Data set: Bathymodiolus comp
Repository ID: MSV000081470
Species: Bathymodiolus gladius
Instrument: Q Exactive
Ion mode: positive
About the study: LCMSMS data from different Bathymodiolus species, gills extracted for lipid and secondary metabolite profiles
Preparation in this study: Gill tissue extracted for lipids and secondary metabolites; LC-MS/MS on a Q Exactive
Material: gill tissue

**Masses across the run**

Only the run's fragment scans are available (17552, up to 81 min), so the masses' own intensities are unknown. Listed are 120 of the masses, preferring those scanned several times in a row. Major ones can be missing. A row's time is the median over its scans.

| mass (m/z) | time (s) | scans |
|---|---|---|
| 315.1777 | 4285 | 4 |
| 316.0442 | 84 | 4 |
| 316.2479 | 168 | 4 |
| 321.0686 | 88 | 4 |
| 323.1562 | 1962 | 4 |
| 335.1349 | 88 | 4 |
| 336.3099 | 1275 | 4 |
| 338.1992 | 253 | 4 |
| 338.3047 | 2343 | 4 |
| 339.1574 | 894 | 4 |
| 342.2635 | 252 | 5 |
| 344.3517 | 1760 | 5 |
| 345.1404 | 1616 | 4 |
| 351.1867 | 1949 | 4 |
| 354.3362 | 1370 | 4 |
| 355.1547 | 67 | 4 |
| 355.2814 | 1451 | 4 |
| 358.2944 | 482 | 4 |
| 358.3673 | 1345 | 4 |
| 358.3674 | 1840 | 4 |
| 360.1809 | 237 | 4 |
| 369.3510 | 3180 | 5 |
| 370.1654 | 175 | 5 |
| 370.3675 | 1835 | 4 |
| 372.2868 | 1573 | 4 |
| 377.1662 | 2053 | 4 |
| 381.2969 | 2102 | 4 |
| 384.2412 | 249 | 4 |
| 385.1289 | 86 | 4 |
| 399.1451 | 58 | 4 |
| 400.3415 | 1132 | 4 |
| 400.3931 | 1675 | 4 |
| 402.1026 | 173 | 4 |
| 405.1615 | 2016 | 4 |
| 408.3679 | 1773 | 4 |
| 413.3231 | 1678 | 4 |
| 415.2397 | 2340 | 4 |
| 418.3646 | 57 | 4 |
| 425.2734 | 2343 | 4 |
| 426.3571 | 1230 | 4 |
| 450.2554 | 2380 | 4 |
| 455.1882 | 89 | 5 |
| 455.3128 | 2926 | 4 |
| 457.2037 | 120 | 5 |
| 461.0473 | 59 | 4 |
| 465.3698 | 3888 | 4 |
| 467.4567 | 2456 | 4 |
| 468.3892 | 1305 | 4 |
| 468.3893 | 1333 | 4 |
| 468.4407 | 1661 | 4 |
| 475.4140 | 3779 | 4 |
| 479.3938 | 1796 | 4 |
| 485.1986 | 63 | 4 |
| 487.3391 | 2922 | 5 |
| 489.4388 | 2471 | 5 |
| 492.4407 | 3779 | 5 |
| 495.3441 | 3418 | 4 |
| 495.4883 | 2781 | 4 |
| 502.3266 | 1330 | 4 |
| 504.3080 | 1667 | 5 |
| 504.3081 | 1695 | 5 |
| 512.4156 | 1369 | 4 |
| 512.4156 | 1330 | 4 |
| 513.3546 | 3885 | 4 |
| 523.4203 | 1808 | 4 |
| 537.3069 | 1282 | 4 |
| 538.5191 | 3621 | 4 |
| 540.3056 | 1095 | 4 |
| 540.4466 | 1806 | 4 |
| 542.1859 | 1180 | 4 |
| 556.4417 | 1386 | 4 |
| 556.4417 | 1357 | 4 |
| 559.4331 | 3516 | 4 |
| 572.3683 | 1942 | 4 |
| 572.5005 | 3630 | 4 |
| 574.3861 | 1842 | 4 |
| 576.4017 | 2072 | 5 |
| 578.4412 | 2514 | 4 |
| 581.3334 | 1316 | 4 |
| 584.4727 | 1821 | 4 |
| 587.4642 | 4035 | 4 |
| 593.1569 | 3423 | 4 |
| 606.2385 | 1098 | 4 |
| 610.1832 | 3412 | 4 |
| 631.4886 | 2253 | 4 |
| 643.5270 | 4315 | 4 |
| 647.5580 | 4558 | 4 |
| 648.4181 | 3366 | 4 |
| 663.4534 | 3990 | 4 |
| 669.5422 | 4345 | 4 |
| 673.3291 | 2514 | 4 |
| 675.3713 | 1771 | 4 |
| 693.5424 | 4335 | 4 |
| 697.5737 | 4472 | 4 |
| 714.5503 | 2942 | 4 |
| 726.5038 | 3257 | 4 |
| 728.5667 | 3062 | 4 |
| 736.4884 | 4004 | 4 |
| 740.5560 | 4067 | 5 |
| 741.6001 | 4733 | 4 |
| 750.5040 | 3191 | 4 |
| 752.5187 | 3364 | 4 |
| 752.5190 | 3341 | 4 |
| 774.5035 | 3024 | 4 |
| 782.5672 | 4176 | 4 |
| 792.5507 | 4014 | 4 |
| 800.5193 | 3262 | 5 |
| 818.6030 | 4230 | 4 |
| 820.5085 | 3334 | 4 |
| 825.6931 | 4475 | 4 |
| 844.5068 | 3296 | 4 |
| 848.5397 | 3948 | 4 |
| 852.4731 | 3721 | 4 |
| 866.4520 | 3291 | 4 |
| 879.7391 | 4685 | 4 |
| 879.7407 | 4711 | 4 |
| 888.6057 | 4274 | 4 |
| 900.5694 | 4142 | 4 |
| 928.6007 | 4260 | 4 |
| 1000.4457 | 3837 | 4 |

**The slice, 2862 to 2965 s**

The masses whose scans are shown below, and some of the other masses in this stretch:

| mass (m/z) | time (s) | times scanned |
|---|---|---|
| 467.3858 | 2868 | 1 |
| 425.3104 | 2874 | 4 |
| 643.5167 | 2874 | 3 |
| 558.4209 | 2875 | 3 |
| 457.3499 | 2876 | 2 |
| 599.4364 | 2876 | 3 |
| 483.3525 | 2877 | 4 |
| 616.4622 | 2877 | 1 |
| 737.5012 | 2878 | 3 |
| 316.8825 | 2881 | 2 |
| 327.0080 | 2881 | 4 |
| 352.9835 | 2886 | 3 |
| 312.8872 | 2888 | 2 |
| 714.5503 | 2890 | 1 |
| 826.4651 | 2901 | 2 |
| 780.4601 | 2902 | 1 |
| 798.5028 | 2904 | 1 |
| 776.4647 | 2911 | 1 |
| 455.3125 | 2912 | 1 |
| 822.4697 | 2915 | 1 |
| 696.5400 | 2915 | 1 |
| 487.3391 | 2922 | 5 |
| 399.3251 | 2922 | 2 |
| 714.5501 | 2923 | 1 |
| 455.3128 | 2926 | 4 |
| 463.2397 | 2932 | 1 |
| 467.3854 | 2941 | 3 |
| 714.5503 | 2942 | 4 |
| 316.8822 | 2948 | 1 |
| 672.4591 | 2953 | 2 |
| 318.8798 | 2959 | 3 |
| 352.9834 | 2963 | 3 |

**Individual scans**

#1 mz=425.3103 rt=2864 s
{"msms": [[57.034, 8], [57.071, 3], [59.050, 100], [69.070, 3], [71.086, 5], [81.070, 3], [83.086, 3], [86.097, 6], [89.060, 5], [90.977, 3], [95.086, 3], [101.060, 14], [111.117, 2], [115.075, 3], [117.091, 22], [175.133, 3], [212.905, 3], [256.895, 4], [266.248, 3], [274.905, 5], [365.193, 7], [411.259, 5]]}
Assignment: PPG (7), CC(O)COC(C)COC(C)COC(C)COC(C)COC(C)COC(C)CO or a close isomer (C21H44O8, [M+H]+). (p = 0.91). Class: Organooxygen compounds.
Peaks:
117.091: C6H13O2+
101.060: C5H9O2+
89.060: C4H9O2+
71.086: C5H11+
59.050: C3H7O+
57.034: C3H5O+
Structure candidates for C21H44O8 [M+H]+, most likely first:
PPG (7), CC(O)COC(C)COC(C)COC(C)COC(C)COC(C)COC(C)CO: 47%
none of these: 53%

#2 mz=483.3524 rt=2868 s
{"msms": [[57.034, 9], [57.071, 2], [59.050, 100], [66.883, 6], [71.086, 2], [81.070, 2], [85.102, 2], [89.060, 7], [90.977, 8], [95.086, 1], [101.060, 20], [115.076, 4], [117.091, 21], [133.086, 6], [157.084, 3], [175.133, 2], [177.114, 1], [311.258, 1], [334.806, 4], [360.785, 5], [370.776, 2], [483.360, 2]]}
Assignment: PPG (8), CC(O)COC(C)COC(C)COC(C)COC(C)COC(C)COC(C)COC(C)CO or a close isomer (C24H50O9, [M+H]+). (p = 0.93). Class: Organooxygen compounds.
Peaks:
483.360: precursor
133.086: C6H13O3+
117.091: C6H13O2+
101.060: C5H9O2+
89.060: C4H9O2+
59.050: C3H7O+
57.034: C3H5O+
Structure candidates for C24H50O9 [M+H]+, most likely first:
PPG (8), CC(O)COC(C)COC(C)COC(C)COC(C)COC(C)COC(C)COC(C)CO: 43%
none of these: 57%

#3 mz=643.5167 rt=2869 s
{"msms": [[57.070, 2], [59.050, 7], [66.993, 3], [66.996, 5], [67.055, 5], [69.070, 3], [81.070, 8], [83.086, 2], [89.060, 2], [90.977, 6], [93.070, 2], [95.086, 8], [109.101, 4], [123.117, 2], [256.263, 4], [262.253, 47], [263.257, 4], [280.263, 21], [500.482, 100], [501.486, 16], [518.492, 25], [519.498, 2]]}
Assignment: [M+H]+ of C36H71N2O5P; a weak lead is CCCCCCCCCC=CCCC=CC(O)C(COP(=O)(O)CCN)NC(=O)CCCCCCCCCCCCCCC or something close to it. (p = 0.52).
Peaks:
500.482: C34H62NO+
280.263: C18H34NO+
109.101: C8H13+
95.086: C7H11+
81.070: C6H9+
67.055: C5H7+
59.050: C3H7O+
Structure candidates for C36H71N2O5P [M+H]+, most likely first:
CCCCCCCCCC=CCCC=CC(O)C(COP(=O)(O)CCN)NC(=O)CCCCCCCCCCCCCCC: 38%
none of these: 62%

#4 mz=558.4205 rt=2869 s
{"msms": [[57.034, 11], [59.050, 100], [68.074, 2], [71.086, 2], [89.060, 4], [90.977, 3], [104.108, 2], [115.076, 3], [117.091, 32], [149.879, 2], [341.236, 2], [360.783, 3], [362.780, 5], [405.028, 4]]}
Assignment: Tentatively PPG (9), CC(O)COC(C)COC(C)COC(C)COC(C)COC(C)COC(C)COC(C)COC(C)CO (C27H56O10, [M+NH4]+). (p = 0.58).
Peaks:
117.091: C6H13O2+
59.050: C3H7O+
57.034: C3H5O+
Structure candidates for C27H56O10 [M+NH4]+, most likely first:
PPG (9), CC(O)COC(C)COC(C)COC(C)COC(C)COC(C)COC(C)COC(C)COC(C)CO: 58%
none of these: 42%

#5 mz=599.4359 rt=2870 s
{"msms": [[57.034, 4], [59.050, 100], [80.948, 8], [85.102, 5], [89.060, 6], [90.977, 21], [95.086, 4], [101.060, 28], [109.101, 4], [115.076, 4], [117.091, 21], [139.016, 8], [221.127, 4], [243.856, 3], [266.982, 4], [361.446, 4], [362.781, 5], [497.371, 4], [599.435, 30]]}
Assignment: [M+H]+ of C30H62O11; a weak lead is CC(O)COC(C)COC(C)COC(C)COC(C)COCC(C)OCC(C)OCC(C)OCC(C)OCC(C)O or something close to it. (p = 0.52).
Peaks:
599.435: precursor
497.371: C25H53O9+ (C5H10O2 lost)
117.091: C6H13O2+
115.076: C6H11O2+
101.060: C5H9O2+
95.086: C7H11+
89.060: C4H9O2+
85.102: C6H13+
59.050: C3H7O+
57.034: C3H5O+

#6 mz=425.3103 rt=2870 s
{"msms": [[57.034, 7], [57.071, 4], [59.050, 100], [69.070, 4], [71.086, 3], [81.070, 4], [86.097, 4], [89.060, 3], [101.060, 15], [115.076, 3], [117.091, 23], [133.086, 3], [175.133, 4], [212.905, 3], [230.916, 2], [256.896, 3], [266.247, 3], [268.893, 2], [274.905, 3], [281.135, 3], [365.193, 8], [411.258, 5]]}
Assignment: PPG (7), CC(O)COC(C)COC(C)COC(C)COC(C)COC(C)COC(C)CO or a close isomer (C21H44O8, [M+H]+). (p = 0.92).
Peaks:
117.091: C6H13O2+
101.060: C5H9O2+
81.070: C6H9+
59.050: C3H7O+
57.034: C3H5O+
Structure candidates for C21H44O8 [M+H]+, most likely first:
PPG (7), CC(O)COC(C)COC(C)COC(C)COC(C)COC(C)COC(C)CO: 47%
none of these: 53%

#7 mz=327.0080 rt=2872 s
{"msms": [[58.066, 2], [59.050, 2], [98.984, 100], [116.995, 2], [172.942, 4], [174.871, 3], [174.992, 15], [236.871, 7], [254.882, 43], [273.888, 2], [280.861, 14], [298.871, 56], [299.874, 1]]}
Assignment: Best ion formula, uncertain: C9H19Cl3O4P+. (p = 0.66).
Structure candidates for C9H18Cl3O4P [M+H]+, most likely first:
Tris(1-chloro-2-propyl)phosphate, CC(CCl)OP(=O)(OC(C)CCl)OC(C)CCl: 22%
none of these: 78%

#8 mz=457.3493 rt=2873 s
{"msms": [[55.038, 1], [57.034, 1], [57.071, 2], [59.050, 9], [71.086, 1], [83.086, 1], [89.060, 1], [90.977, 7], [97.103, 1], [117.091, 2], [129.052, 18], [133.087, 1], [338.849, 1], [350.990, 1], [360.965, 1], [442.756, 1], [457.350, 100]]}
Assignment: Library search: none. Formula: undetermined. By mass alone: 133.087 C6H13O3+, 117.091 C6H13O2+, 89.060 C4H9O2+, 83.086 C6H11+, 71.086 C5H11+, 57.071 C4H9+, 57.034 C3H5O+.

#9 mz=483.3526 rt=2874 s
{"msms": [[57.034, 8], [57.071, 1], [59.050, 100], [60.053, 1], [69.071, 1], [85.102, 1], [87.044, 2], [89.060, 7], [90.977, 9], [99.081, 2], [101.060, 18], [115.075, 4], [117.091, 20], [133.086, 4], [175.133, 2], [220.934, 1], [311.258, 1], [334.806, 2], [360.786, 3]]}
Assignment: PPG (8), CC(O)COC(C)COC(C)COC(C)COC(C)COC(C)COC(C)COC(C)CO or a close isomer (C24H50O9, [M+H]+). (p = 0.94).
Peaks:
133.086: C6H13O3+
117.091: C6H13O2+
101.060: C5H9O2+
89.060: C4H9O2+
59.050: C3H7O+
57.034: C3H5O+
Structure candidates for C24H50O9 [M+H]+, most likely first:
PPG (8), CC(O)COC(C)COC(C)COC(C)COC(C)COC(C)COC(C)COC(C)CO: 43%
none of these: 57%

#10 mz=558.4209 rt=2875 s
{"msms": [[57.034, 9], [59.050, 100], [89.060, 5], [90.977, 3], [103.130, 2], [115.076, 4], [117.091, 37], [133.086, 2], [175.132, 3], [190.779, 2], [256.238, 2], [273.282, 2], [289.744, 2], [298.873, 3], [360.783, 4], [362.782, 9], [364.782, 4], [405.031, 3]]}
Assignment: Tentatively PPG (9), CC(O)COC(C)COC(C)COC(C)COC(C)COC(C)COC(C)COC(C)COC(C)CO (C27H56O10, [M+NH4]+). (p = 0.57). Class: Organooxygen compounds.
Peaks:
117.091: C6H13O2+
89.060: C4H9O2+
59.050: C3H7O+
57.034: C3H5O+
Structure candidates for C27H56O10 [M+NH4]+, most likely first:
PPG (9), CC(O)COC(C)COC(C)COC(C)COC(C)COC(C)COC(C)COC(C)COC(C)CO: 57%
none of these: 43%

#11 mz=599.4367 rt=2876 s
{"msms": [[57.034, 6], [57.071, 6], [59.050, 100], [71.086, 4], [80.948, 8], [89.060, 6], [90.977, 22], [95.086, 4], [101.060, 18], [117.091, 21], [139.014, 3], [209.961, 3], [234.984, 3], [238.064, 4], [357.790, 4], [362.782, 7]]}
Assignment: [M+H]+ of C30H62O11; a weak lead is CC(O)COC(C)COC(C)COC(C)COC(C)COCC(C)OCC(C)OCC(C)OCC(C)OCC(C)O or something close to it. (p = 0.52).
Peaks:
117.091: C6H13O2+
101.060: C5H9O2+
95.086: C7H11+
89.060: C4H9O2+
59.050: C3H7O+
57.071: C4H9+
57.034: C3H5O+

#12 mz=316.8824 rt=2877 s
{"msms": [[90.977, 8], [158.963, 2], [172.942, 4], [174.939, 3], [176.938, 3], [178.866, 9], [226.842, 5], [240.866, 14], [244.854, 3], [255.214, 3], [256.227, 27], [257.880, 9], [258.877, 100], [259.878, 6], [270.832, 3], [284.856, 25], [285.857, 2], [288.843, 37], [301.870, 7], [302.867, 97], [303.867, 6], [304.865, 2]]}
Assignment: Likely inorganic or metal-containing ion. (p = 0.80)

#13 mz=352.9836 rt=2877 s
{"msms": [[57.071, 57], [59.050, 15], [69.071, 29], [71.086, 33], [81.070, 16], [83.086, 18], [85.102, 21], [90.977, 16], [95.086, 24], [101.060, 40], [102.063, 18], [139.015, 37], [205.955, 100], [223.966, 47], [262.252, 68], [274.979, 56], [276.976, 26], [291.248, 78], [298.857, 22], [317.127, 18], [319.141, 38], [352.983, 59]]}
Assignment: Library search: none. Formula: undetermined. By mass alone: 101.060 C5H9O2+, 95.086 C7H11+, 85.102 C6H13+, 83.086 C6H11+, 81.070 C6H9+, 71.086 C5H11+, 69.071 C5H9+, 59.050 C3H7O+.

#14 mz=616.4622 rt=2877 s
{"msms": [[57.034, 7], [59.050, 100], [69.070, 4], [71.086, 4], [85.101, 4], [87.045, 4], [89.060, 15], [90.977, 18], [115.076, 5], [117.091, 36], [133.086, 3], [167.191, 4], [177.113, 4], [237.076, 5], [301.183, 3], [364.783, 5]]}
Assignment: PPG (10), CC(O)COC(C)COC(C)COC(C)COC(C)COC(C)COC(C)COC(C)COC(C)COC(C)CO or a close isomer (C30H62O11, [M+NH4]+). (p = 0.93).
Peaks:
237.076: C12H13O5+
177.113: C8H17O4+
117.091: C6H13O2+
115.076: C6H11O2+
89.060: C4H9O2+
85.101: C6H13+
59.050: C3H7O+
57.034: C3H5O+
Structure candidates for C30H62O11 [M+NH4]+, most likely first:
PPG (10), CC(O)COC(C)COC(C)COC(C)COC(C)COC(C)COC(C)COC(C)COC(C)COC(C)CO: 29%
none of these: 71%

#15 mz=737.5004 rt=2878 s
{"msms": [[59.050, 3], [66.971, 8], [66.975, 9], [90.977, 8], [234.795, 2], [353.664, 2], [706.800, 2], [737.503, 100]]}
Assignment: Composition C36H74NaO13+; not identified further. This ion alone may not settle the call.

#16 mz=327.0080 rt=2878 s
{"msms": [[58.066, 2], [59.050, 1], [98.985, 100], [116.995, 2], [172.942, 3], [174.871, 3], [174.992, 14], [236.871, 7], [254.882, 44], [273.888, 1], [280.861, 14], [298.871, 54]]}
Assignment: Best ion formula, uncertain: C9H19Cl3O4P+. (p = 0.66). Class: Organic phosphoric acids and derivatives.
Structure candidates for C9H18Cl3O4P [M+H]+, most likely first:
Tris(1-chloro-2-propyl)phosphate, CC(CCl)OP(=O)(OC(C)CCl)OC(C)CCl: 22%
none of these: 78%

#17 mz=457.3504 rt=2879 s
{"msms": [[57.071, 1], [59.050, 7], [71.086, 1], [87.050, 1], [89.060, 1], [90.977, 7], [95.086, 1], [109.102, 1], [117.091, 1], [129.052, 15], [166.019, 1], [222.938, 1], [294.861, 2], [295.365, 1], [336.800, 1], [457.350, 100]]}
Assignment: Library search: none. Formula: undetermined. By mass alone: 117.091 C6H13O2+, 109.102 C8H13+, 95.086 C7H11+, 89.060 C4H9O2+, 71.086 C5H11+, 59.050 C3H7O+, 57.071 C4H9+.

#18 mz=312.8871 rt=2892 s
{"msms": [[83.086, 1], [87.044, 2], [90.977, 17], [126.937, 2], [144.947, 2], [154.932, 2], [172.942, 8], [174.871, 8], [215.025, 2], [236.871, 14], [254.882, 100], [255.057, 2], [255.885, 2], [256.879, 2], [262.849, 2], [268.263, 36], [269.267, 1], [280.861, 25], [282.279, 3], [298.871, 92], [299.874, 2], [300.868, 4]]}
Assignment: Likely inorganic or metal-containing ion. (p = 0.80)

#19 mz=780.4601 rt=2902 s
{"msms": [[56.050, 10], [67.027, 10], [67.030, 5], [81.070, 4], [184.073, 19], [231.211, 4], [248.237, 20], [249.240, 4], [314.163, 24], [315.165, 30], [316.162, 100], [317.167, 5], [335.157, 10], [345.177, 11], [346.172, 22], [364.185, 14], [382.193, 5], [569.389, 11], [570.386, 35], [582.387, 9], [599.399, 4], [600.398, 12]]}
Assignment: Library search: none. Formula: undetermined. Losses from the precursor: C6H12O6 to 600.398. By mass alone: 56.050 C3H6N+.

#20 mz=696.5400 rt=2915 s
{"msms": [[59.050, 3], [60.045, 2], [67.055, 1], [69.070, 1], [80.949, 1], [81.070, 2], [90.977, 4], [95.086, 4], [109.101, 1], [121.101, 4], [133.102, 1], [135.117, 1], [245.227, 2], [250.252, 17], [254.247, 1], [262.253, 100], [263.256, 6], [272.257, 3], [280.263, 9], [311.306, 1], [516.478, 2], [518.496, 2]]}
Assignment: Composition C40H74NO8+; not identified further.

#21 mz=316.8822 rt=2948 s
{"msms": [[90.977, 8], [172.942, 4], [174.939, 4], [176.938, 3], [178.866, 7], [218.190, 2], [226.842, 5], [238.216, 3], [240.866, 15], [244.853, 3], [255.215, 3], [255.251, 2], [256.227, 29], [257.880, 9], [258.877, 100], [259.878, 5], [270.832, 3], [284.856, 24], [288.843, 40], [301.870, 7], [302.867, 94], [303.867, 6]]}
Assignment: Likely inorganic or metal-containing ion. (p = 0.80)

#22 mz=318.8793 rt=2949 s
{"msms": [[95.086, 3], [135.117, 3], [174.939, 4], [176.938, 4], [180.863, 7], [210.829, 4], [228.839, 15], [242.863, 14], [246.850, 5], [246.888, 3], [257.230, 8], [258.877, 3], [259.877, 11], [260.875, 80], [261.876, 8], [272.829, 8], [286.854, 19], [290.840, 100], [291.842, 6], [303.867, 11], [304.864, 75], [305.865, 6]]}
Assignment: Likely inorganic or metal-containing ion. (p = 0.80)

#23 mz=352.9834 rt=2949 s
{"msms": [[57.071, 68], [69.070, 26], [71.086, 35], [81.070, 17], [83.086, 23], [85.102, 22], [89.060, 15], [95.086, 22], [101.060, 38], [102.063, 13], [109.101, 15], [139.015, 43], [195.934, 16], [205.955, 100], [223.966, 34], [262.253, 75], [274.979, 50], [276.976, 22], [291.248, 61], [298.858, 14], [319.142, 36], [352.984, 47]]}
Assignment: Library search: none. Formula: undetermined. By mass alone: 109.101 C8H13+, 101.060 C5H9O2+, 95.086 C7H11+, 89.060 C4H9O2+, 85.102 C6H13+, 83.086 C6H11+, 81.070 C6H9+, 71.086 C5H11+, 69.070 C5H9+.

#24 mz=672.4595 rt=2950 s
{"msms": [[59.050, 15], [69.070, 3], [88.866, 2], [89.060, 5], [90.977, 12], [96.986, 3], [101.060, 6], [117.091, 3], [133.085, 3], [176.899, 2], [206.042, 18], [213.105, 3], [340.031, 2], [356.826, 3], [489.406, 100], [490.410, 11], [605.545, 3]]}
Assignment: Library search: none. Formula: undetermined. By mass alone: 101.060 C5H9O2+, 89.060 C4H9O2+.

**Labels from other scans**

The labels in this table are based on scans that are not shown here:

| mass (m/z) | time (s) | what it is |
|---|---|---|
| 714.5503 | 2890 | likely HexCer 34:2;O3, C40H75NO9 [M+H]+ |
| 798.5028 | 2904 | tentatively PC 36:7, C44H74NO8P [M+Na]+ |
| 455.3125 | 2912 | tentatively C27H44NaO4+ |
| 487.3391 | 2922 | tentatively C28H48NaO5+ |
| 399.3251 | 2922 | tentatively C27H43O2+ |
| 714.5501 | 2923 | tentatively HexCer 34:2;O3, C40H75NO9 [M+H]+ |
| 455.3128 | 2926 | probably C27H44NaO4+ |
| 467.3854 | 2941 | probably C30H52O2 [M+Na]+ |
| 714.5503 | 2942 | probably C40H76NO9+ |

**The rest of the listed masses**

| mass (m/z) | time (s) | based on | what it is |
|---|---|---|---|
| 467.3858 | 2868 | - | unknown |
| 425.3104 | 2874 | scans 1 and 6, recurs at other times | PPG (7) or an isomer, C21H44O8 [M+H]+, usually a lab contaminant (perhaps background, or a peak's tail) |
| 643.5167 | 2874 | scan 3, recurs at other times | tentatively CCCCCCCCCC=CCCC=CC(O)C(COP(=O)(O)CCN)NC(=O)CCCCCCCCCCCCCCC or an isomer, C36H71N2O5P [M+H]+ (perhaps background, or a peak's tail) |
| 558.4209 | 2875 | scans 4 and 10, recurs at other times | tentatively PPG (9), C27H56O10 [M+NH4]+, usually a lab contaminant (perhaps background, or a peak's tail) |
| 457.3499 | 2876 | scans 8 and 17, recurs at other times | unknown (perhaps background, or a peak's tail) |
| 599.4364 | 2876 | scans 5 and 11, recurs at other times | tentatively CC(O)COC(C)COC(C)COC(C)COC(C)COCC(C)OCC(C)OCC(C)OCC(C)OCC(C)O or an isomer, C30H62O11 [M+H]+, usually a lab contaminant (perhaps background, or a peak's tail) |
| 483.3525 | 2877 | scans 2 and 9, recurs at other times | PPG (8) or an isomer, C24H50O9 [M+H]+, usually a lab contaminant (perhaps background, or a peak's tail) |
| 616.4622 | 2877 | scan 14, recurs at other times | PPG (10) or an isomer, C30H62O11 [M+NH4]+, usually a lab contaminant (perhaps background, or a peak's tail) |
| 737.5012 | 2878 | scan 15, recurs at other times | probably C36H74NaO13+ (perhaps background, or a peak's tail) |
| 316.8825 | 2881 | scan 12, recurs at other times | probably an inorganic or metal-containing ion (perhaps background, or a peak's tail) |
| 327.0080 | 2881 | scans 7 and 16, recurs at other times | tentatively C9H19Cl3O4P+ (perhaps background, or a peak's tail) |
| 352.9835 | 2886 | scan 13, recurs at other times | unknown (perhaps background, or a peak's tail) |
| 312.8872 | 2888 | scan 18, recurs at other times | probably an inorganic or metal-containing ion (perhaps background, or a peak's tail) |
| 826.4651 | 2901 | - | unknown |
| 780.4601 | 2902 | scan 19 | unknown |
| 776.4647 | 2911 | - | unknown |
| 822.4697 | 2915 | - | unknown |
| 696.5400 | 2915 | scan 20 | probably C40H74NO8+ |
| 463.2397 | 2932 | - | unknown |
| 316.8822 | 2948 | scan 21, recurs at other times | probably an inorganic or metal-containing ion (perhaps background, or a peak's tail) |
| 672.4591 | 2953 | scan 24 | unknown |
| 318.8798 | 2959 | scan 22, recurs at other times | probably an inorganic or metal-containing ion (perhaps background, or a peak's tail) |
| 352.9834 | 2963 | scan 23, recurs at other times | unknown (perhaps background, or a peak's tail) |